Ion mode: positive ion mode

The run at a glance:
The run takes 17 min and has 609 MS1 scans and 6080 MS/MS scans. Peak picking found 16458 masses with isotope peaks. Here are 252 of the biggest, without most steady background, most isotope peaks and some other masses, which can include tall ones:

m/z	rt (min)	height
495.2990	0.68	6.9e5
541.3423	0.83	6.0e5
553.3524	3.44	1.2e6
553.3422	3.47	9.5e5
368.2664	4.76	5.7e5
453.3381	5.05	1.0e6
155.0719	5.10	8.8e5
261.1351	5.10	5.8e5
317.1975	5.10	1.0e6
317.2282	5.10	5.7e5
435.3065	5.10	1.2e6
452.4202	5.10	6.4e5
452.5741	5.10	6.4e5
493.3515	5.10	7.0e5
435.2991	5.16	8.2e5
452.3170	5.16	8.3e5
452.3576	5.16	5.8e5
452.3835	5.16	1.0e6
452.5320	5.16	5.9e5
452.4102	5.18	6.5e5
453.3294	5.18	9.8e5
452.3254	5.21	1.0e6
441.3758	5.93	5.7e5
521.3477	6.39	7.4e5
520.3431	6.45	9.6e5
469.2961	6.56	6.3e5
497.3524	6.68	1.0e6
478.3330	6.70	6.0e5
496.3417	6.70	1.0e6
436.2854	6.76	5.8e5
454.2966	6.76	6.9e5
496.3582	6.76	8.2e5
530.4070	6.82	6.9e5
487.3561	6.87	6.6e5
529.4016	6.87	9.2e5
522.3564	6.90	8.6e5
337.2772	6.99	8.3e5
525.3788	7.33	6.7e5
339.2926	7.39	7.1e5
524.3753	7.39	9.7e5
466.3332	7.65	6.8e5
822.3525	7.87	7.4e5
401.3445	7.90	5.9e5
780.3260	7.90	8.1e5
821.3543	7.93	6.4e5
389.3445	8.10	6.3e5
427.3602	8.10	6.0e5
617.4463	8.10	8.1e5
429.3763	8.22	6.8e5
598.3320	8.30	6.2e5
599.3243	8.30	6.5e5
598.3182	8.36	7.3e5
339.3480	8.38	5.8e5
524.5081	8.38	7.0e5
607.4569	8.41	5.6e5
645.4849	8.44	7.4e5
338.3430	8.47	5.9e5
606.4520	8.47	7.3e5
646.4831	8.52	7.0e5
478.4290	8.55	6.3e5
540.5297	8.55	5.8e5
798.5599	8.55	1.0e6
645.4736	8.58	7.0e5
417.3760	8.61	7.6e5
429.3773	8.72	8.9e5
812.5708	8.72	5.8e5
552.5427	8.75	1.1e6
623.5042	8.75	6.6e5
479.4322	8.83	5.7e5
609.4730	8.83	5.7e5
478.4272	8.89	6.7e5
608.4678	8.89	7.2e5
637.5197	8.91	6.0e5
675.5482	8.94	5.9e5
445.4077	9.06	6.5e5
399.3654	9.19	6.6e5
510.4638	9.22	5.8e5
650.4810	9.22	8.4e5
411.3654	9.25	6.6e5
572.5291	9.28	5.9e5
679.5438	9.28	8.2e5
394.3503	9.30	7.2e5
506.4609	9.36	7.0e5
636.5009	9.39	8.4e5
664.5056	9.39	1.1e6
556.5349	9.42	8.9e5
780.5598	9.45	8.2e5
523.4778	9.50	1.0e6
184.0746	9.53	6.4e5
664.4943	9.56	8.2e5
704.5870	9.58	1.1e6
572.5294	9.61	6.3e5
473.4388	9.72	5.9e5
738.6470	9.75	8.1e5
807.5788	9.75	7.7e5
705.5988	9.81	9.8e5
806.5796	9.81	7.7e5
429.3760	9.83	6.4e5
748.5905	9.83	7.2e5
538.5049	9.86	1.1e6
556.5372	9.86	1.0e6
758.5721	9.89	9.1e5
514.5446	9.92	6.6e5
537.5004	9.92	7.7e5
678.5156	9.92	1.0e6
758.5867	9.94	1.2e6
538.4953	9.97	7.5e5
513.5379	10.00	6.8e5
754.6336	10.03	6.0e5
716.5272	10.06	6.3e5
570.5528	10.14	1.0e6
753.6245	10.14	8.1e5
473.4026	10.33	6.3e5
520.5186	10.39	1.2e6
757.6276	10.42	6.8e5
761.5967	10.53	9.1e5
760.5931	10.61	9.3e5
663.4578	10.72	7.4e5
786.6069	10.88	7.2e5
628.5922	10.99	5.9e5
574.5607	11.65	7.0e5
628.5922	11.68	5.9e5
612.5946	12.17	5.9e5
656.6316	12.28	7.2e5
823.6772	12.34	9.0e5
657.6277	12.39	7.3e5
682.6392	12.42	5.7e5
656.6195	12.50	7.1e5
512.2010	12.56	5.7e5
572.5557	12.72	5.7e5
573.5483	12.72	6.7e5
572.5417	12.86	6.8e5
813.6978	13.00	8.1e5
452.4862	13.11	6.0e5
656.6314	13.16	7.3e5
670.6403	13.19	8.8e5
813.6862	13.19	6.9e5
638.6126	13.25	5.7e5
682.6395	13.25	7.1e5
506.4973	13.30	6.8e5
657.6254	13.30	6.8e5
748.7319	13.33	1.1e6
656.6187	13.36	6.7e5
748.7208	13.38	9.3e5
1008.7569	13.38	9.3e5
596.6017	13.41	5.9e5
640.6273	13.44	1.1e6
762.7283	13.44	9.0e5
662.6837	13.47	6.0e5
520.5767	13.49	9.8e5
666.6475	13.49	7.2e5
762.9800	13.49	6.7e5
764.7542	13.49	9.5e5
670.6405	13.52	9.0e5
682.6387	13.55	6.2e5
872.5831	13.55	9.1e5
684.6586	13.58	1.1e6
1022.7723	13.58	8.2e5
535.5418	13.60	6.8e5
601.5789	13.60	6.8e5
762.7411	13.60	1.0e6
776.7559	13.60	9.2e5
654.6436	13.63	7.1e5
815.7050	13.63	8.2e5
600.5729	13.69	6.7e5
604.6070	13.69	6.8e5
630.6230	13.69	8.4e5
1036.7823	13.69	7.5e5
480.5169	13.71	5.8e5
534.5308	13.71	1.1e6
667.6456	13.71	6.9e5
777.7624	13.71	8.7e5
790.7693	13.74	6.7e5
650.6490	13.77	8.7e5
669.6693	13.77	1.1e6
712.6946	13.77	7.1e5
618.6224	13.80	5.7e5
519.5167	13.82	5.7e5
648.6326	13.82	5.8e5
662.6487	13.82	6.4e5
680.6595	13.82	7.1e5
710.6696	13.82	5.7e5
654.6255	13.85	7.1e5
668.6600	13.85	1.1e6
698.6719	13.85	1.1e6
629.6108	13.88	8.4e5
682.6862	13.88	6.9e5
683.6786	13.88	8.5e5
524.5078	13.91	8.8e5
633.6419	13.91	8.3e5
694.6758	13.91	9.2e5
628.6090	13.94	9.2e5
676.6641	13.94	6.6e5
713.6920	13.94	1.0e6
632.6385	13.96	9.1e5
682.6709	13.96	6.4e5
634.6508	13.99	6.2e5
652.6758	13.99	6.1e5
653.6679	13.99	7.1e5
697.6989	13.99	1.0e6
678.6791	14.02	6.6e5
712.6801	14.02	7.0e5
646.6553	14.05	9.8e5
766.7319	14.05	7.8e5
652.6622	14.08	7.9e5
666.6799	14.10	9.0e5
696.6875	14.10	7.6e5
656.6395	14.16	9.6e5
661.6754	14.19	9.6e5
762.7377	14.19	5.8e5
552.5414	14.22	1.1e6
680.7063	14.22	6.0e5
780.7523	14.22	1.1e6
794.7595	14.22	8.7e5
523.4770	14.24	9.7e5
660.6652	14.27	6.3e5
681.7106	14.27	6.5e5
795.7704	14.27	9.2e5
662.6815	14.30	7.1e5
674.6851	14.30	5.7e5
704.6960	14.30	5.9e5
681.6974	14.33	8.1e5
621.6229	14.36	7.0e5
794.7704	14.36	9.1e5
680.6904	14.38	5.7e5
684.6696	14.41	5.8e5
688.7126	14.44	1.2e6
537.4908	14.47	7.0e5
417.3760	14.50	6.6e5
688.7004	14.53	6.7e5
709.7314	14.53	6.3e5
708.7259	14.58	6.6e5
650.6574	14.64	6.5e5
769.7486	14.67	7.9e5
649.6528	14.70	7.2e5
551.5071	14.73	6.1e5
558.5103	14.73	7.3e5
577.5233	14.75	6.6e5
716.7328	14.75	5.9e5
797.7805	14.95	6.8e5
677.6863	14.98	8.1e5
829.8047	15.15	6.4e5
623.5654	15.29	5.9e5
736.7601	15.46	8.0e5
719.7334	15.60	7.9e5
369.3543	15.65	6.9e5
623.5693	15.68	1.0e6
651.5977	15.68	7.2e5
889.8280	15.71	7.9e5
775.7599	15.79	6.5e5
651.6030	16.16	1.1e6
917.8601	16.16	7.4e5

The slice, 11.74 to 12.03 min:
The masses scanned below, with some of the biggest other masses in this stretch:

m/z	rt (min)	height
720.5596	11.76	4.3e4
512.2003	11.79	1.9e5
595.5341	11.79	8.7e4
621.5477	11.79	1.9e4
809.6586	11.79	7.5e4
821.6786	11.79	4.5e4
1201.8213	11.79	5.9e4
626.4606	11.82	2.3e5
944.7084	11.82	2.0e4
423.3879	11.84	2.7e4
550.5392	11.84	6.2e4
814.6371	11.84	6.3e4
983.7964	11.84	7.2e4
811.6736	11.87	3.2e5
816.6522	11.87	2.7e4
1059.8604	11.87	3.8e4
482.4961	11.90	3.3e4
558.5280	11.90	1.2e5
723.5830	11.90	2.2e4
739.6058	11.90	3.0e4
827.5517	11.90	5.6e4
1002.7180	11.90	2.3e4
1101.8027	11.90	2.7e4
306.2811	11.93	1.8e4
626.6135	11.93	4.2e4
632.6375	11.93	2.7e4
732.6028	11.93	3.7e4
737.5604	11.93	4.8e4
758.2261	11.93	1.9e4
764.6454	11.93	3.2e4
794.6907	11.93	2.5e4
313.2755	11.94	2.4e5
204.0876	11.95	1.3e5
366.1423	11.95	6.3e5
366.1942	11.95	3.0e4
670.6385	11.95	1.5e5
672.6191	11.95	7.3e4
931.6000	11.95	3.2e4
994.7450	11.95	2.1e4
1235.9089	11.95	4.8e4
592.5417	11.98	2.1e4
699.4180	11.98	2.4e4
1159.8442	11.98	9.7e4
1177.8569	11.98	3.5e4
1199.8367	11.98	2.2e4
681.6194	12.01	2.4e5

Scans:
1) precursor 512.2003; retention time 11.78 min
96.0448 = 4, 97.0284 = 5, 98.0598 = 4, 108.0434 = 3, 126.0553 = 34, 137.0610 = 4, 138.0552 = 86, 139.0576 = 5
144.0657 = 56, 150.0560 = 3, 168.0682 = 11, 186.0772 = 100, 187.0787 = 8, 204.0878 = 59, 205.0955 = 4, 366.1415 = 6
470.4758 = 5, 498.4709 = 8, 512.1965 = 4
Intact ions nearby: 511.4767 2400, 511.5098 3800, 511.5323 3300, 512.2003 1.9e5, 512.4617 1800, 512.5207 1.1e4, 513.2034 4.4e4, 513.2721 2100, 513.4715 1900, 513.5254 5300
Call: [M+H-H2O]+ of C20H35NO15; probably Glycan Le-A Trisaccharide, CC(=O)NC1C(O)OC(CO)C(OC2OC(C)C(O)C(O)C2O)C1OC1OC(CO)C(O)C(O)C1O or a near isomer. Likely class: Organooxygen compounds.
Peak formulas, by exact mass: 512.1965: C20H34NO14+ precursor; 366.1415: C14H24NO10+; 204.0878: C8H14NO5+; 186.0772: C8H12NO4+; 144.0657: C6H10NO3+; 138.0552: C7H8NO2+; 137.0610: C8H9O2+; 126.0553: C6H8NO2+; 98.0598: C5H8NO+; 97.0284: C5H5O2+

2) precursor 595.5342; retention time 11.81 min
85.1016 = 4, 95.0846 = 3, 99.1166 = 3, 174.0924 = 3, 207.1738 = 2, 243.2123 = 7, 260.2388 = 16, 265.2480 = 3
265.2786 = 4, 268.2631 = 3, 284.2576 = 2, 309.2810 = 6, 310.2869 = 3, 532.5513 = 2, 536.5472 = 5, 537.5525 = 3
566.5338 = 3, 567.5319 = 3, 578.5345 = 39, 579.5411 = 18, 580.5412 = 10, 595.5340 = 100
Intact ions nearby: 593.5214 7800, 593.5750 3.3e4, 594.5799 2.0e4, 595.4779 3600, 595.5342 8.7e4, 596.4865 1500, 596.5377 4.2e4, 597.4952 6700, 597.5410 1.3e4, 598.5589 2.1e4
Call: Low-mass fragments fit 99.1166 C7H15+, 85.1016 C6H13+.

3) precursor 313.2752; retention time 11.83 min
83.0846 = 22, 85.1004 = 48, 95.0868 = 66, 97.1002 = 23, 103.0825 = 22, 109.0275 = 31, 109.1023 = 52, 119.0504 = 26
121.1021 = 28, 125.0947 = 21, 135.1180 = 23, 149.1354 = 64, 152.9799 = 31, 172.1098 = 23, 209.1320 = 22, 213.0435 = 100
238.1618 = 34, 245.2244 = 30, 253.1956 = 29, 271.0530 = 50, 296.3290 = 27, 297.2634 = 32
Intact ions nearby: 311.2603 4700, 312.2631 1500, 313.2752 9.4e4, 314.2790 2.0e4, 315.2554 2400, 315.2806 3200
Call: Best ion formula, uncertain: C19H37O3+. Much of the strong signal is not assigned to this ion.

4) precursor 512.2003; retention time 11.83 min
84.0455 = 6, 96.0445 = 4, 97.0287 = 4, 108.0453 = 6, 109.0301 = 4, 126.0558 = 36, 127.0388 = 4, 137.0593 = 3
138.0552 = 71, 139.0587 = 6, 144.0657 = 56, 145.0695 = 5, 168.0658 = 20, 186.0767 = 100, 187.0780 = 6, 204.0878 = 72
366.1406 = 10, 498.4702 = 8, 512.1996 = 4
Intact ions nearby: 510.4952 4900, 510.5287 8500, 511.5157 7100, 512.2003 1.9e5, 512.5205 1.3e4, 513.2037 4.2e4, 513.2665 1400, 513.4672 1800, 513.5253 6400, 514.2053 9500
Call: [M+H-H2O]+ of C20H35NO15; probably Glycan Le-A Trisaccharide, CC(=O)NC1C(O)OC(CO)C(OC2OC(C)C(O)C(O)C2O)C1OC1OC(CO)C(O)C(O)C1O or a near isomer. Likely class: Organooxygen compounds.
Peak formulas, by exact mass: 512.1996: C20H34NO14+ precursor; 366.1406: C14H24NO10+; 204.0878: C8H14NO5+; 186.0767: C8H12NO4+; 168.0658: C8H10NO3+; 144.0657: C6H10NO3+; 138.0552: C7H8NO2+; 127.0388: C6H7O3+; 126.0558: C6H8NO2+; 108.0453: C6H6NO+; 96.0445: C5H6NO+; 84.0455: C4H6NO+

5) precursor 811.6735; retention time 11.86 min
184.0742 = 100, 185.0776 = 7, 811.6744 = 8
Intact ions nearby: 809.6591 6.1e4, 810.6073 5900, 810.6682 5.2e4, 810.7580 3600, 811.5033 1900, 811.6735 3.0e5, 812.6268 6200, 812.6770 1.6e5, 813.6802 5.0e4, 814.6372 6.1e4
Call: Tentatively the lipid SM 42:3;O2 (C47H91N2O6P, [M+H]+).
Peak formulas, by exact mass: 811.6744: C47H92N2O6P+ precursor; 184.0742: C5H15NO4P+

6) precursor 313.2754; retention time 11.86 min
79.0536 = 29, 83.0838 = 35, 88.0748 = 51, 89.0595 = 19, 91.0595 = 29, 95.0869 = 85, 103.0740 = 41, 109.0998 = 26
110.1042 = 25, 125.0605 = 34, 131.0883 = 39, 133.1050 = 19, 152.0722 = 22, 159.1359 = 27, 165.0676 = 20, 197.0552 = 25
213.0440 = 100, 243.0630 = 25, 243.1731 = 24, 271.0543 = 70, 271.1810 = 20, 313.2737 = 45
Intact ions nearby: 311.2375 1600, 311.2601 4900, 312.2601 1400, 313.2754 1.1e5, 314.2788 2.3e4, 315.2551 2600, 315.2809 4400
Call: Best ion formula, uncertain: C19H37O3+. Much of the strong signal is not assigned to this ion.

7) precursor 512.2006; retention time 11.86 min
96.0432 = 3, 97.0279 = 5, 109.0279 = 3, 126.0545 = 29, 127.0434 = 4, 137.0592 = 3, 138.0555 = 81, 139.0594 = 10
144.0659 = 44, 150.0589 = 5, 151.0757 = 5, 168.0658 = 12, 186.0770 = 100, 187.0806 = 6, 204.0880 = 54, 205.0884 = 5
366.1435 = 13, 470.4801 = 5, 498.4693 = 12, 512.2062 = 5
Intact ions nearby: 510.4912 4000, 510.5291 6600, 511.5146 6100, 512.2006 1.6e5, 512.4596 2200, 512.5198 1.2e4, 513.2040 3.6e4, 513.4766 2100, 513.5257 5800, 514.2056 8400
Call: [M+H-H2O]+ of C20H35NO15; probably Glycan Le-A Trisaccharide, CC(=O)NC1C(O)OC(CO)C(OC2OC(C)C(O)C(O)C2O)C1OC1OC(CO)C(O)C(O)C1O or a near isomer.
Peak formulas, by exact mass: 204.0880: C8H14NO5+; 186.0770: C8H12NO4+; 168.0658: C8H10NO3+; 151.0757: C9H11O2+; 144.0659: C6H10NO3+; 138.0555: C7H8NO2+; 126.0545: C6H8NO2+; 97.0279: C5H5O2+

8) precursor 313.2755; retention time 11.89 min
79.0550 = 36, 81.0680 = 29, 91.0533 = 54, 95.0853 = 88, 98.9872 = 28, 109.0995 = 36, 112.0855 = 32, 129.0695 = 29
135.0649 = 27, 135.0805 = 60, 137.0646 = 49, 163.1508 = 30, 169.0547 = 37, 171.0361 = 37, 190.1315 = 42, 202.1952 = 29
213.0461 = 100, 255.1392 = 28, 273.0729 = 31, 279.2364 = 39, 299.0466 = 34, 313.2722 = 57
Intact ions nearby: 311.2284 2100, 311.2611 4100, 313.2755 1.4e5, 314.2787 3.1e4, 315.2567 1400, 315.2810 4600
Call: Low-mass fragments fit 95.0853 C7H11+, 79.0550 C6H7+.

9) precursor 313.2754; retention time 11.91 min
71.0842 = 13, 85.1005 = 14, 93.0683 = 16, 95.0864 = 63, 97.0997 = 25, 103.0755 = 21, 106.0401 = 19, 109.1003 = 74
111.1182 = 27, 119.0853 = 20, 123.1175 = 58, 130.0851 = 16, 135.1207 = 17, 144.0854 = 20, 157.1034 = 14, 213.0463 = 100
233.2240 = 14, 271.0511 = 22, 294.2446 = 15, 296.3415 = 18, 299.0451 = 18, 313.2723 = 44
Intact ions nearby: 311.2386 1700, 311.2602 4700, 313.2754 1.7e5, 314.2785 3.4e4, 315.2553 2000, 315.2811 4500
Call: Best ion formula, uncertain: C19H37O3+.

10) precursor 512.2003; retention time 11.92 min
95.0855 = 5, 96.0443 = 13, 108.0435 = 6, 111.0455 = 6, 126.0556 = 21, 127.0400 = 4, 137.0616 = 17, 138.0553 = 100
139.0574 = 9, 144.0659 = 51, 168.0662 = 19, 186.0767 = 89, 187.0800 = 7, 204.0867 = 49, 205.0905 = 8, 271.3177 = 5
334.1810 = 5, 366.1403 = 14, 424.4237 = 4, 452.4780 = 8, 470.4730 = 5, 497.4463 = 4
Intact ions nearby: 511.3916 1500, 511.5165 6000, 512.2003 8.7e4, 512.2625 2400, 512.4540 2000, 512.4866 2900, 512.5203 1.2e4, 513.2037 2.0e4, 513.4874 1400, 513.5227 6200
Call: [M+H-H2O]+ of C20H35NO15; probably Glycan Le-A Trisaccharide, CC(=O)NC1C(O)OC(CO)C(OC2OC(C)C(O)C(O)C2O)C1OC1OC(CO)C(O)C(O)C1O or a near isomer. Likely class: Organooxygen compounds.
Peak formulas, by exact mass: 366.1403: C14H24NO10+; 204.0867: C8H14NO5+; 186.0767: C8H12NO4+; 168.0662: C8H10NO3+; 144.0659: C6H10NO3+; 138.0553: C7H8NO2+; 127.0400: C6H7O3+; 126.0556: C6H8NO2+; 111.0455: C6H7O2+; 96.0443: C5H6NO+; 95.0855: C7H11+

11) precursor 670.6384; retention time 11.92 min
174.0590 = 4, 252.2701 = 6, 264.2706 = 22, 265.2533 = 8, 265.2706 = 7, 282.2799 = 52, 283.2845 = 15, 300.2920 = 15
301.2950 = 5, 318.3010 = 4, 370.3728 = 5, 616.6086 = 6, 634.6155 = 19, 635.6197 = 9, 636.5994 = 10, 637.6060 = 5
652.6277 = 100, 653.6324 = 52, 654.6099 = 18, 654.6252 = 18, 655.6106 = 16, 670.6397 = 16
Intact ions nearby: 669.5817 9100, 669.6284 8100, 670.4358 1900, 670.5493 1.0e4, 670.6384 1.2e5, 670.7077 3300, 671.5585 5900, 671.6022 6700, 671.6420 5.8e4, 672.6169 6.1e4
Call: Likely formula C41H83NO5 ([M+H]+, ion C41H84NO5+).
Peak formulas, by exact mass: 670.6397: C41H84NO5+ precursor; 652.6277: C41H82NO4+; 634.6155: C41H80NO3+; 616.6086: C41H78NO2+; 300.2920: C18H38NO2+; 282.2799: C18H36NO+; 265.2533: C18H33O+; 264.2706: C18H34N+; 252.2701: C17H34N+

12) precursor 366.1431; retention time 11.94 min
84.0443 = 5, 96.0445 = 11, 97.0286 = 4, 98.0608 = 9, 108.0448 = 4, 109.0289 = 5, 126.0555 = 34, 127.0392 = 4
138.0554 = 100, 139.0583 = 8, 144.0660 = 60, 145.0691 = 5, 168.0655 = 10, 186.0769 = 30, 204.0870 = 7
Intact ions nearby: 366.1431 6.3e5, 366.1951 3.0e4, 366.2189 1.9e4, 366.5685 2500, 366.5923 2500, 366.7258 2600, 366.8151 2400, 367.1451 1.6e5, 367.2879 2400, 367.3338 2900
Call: C14H25NO11, seen as [M+H-H2O]+. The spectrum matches Glycan Lacto-N-biose, CC(=O)NC1C(O)OC(CO)C(O)C1OC1OC(CO)C(O)C(O)C1O (MSI level 2). No standard was run, so an isomer is possible.
Peak formulas, by exact mass: 204.0870: C8H14NO5+; 186.0769: C8H12NO4+; 168.0655: C8H10NO3+; 144.0660: C6H10NO3+; 138.0554: C7H8NO2+; 127.0392: C6H7O3+; 126.0555: C6H8NO2+; 109.0289: C6H5O2+; 98.0608: C5H8NO+; 97.0286: C5H5O2+; 96.0445: C5H6NO+; 84.0443: C4H6NO+

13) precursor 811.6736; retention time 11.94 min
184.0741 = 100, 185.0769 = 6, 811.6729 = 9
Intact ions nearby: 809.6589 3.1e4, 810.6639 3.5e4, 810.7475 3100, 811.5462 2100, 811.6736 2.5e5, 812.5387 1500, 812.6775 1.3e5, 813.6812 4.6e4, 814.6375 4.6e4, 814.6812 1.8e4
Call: Level 3: SM 42:3;O2 | C47H91N2O6P | [M+H]+.
Peak formulas, by exact mass: 811.6729: C47H92N2O6P+ precursor; 184.0741: C5H15NO4P+

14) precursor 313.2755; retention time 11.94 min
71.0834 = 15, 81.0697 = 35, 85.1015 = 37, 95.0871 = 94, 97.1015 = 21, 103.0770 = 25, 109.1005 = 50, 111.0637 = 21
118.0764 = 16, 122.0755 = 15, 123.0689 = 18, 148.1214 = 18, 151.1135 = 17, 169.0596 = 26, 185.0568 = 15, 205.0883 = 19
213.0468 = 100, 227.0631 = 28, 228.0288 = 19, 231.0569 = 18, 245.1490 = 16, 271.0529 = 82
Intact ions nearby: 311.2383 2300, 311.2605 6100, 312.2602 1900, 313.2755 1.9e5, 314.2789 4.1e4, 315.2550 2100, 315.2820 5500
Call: Best ion formula, uncertain: C19H37O3+. Much of the strong signal is not assigned to this ion.

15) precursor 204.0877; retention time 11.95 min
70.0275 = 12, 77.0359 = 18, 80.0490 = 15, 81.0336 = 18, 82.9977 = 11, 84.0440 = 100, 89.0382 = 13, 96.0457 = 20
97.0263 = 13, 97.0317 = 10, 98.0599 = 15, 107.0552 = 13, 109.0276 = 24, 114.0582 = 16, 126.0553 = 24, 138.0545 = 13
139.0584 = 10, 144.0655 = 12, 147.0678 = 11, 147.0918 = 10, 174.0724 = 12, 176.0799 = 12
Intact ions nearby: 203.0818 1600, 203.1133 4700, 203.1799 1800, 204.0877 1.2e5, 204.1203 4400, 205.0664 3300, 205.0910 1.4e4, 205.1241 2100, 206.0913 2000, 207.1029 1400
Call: Composition C8H14NO5+; not identified further. May be an in-source fragment.
Peak formulas, by exact mass: 144.0655: C6H10NO3+; 138.0545: C7H8NO2+; 126.0553: C6H8NO2+; 98.0599: C5H8NO+; 96.0457: C5H6NO+; 89.0382: C7H5+; 84.0440: C4H6NO+; 81.0336: C5H5O+; 80.0490: C5H6N+

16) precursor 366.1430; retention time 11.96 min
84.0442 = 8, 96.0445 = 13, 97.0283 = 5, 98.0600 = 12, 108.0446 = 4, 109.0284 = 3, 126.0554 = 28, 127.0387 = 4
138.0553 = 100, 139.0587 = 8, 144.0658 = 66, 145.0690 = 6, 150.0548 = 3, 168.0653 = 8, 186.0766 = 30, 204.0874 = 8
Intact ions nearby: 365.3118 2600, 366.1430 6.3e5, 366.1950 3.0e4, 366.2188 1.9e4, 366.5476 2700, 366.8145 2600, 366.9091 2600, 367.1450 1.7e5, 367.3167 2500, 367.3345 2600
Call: Glycan Lacto-N-biose, C14H25NO11, [M+H-H2O]+, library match (level 2). SMILES CC(=O)NC1C(O)OC(CO)C(O)C1OC1OC(CO)C(O)C(O)C1O Stereochemistry is not determined. Belongs to Organooxygen compounds.
Peak formulas, by exact mass: 204.0874: C8H14NO5+; 186.0766: C8H12NO4+; 168.0653: C8H10NO3+; 144.0658: C6H10NO3+; 138.0553: C7H8NO2+; 127.0387: C6H7O3+; 126.0554: C6H8NO2+; 109.0284: C6H5O2+; 98.0600: C5H8NO+; 97.0283: C5H5O2+; 96.0445: C5H6NO+; 84.0442: C4H6NO+

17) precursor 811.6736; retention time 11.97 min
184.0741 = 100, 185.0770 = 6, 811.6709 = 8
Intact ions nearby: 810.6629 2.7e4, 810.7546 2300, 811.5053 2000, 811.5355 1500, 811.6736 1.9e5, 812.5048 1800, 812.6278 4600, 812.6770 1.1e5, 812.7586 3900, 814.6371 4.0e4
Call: SM 42:3;O2, C47H91N2O6P, [M+H]+; sphingomyelin by its class-specific fragments.
Peak formulas, by exact mass: 811.6709: C47H92N2O6P+ precursor; 184.0741: C5H15NO4P+

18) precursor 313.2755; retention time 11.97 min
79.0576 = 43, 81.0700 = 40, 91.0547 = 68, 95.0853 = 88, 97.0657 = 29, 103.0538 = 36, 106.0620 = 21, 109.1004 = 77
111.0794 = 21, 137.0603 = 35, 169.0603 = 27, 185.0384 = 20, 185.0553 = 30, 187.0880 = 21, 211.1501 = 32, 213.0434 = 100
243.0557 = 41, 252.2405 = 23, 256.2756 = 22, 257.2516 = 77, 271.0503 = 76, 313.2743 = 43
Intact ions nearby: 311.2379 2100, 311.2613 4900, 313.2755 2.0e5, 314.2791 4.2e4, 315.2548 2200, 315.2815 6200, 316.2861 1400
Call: Best ion formula, uncertain: C19H37O3+. Much of the strong signal is not assigned to this ion.

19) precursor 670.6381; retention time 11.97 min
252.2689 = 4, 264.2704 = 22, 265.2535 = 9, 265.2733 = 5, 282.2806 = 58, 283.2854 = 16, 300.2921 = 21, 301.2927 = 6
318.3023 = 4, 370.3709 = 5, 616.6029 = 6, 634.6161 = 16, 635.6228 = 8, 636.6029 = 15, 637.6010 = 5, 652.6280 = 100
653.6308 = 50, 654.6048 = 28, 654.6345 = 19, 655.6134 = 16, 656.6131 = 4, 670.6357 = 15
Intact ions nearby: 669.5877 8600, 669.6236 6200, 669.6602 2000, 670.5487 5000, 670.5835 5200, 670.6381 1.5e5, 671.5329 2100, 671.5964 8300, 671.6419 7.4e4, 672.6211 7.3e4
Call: Likely formula C41H83NO5 ([M+H]+, ion C41H84NO5+).
Peak formulas, by exact mass: 670.6357: C41H84NO5+ precursor; 654.6048: C40H80NO5+; 652.6280: C41H82NO4+; 634.6161: C41H80NO3+; 616.6029: C41H78NO2+; 370.3709: C23H48NO2+; 318.3023: C18H40NO3+; 300.2921: C18H38NO2+; 282.2806: C18H36NO+; 265.2535: C18H33O+; 264.2704: C18H34N+

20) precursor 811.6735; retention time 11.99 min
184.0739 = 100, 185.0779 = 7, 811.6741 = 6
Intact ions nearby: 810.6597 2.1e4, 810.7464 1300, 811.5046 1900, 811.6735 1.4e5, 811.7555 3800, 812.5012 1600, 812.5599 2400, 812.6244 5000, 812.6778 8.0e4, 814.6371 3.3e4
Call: Probably SM 42:3;O2, C47H91N2O6P, as [M+H]+.
Peak formulas, by exact mass: 811.6741: C47H92N2O6P+ precursor; 184.0739: C5H15NO4P+

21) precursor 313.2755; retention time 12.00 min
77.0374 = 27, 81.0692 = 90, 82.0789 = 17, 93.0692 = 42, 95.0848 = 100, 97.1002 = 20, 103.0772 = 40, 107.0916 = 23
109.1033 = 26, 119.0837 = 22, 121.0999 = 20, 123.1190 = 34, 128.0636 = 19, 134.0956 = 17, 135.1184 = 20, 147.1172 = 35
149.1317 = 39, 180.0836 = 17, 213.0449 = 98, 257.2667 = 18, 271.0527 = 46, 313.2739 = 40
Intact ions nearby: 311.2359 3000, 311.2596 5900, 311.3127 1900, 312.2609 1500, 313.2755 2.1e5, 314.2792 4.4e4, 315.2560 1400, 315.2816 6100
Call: Best ion formula, uncertain: C19H37O3+. A better scan would help confirm this. Much of the strong signal is not assigned to this ion.

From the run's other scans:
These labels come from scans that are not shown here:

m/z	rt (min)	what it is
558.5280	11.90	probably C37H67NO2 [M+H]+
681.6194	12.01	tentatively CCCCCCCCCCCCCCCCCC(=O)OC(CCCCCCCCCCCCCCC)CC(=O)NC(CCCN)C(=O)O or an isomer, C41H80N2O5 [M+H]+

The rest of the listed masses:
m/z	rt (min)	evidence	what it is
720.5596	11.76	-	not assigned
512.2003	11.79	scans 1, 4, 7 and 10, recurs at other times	likely Glycan Le-A Trisaccharide or an isomer, C20H35NO15 [M+H-H2O]+ (perhaps background, or a peak's tail)
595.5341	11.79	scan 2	not assigned
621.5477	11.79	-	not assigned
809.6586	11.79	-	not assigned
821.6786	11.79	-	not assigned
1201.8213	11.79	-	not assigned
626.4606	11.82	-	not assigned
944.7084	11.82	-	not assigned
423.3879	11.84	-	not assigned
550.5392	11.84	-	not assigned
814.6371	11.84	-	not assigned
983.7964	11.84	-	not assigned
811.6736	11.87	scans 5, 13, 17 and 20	SM 42:3;O2, C47H91N2O6P [M+H]+
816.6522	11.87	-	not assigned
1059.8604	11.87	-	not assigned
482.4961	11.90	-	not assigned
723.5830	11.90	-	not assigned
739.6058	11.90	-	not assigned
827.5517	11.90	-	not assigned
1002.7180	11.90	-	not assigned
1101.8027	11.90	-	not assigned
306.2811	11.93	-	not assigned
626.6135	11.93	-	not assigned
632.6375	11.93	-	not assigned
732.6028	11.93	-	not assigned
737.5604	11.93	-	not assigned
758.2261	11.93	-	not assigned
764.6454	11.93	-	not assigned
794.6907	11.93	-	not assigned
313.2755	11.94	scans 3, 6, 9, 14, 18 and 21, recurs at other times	tentatively C19H37O3+ (the spectrum may be mixed) (perhaps background, or a peak's tail)
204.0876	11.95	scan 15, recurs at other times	C8H14NO5+ (perhaps background, or a peak's tail)
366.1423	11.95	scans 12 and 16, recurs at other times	putatively Glycan Lacto-N-biose or an isomer, C14H25NO11 [M+H-H2O]+ (perhaps background, or a peak's tail)
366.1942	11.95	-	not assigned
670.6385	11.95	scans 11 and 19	probably C41H83NO5 [M+H]+
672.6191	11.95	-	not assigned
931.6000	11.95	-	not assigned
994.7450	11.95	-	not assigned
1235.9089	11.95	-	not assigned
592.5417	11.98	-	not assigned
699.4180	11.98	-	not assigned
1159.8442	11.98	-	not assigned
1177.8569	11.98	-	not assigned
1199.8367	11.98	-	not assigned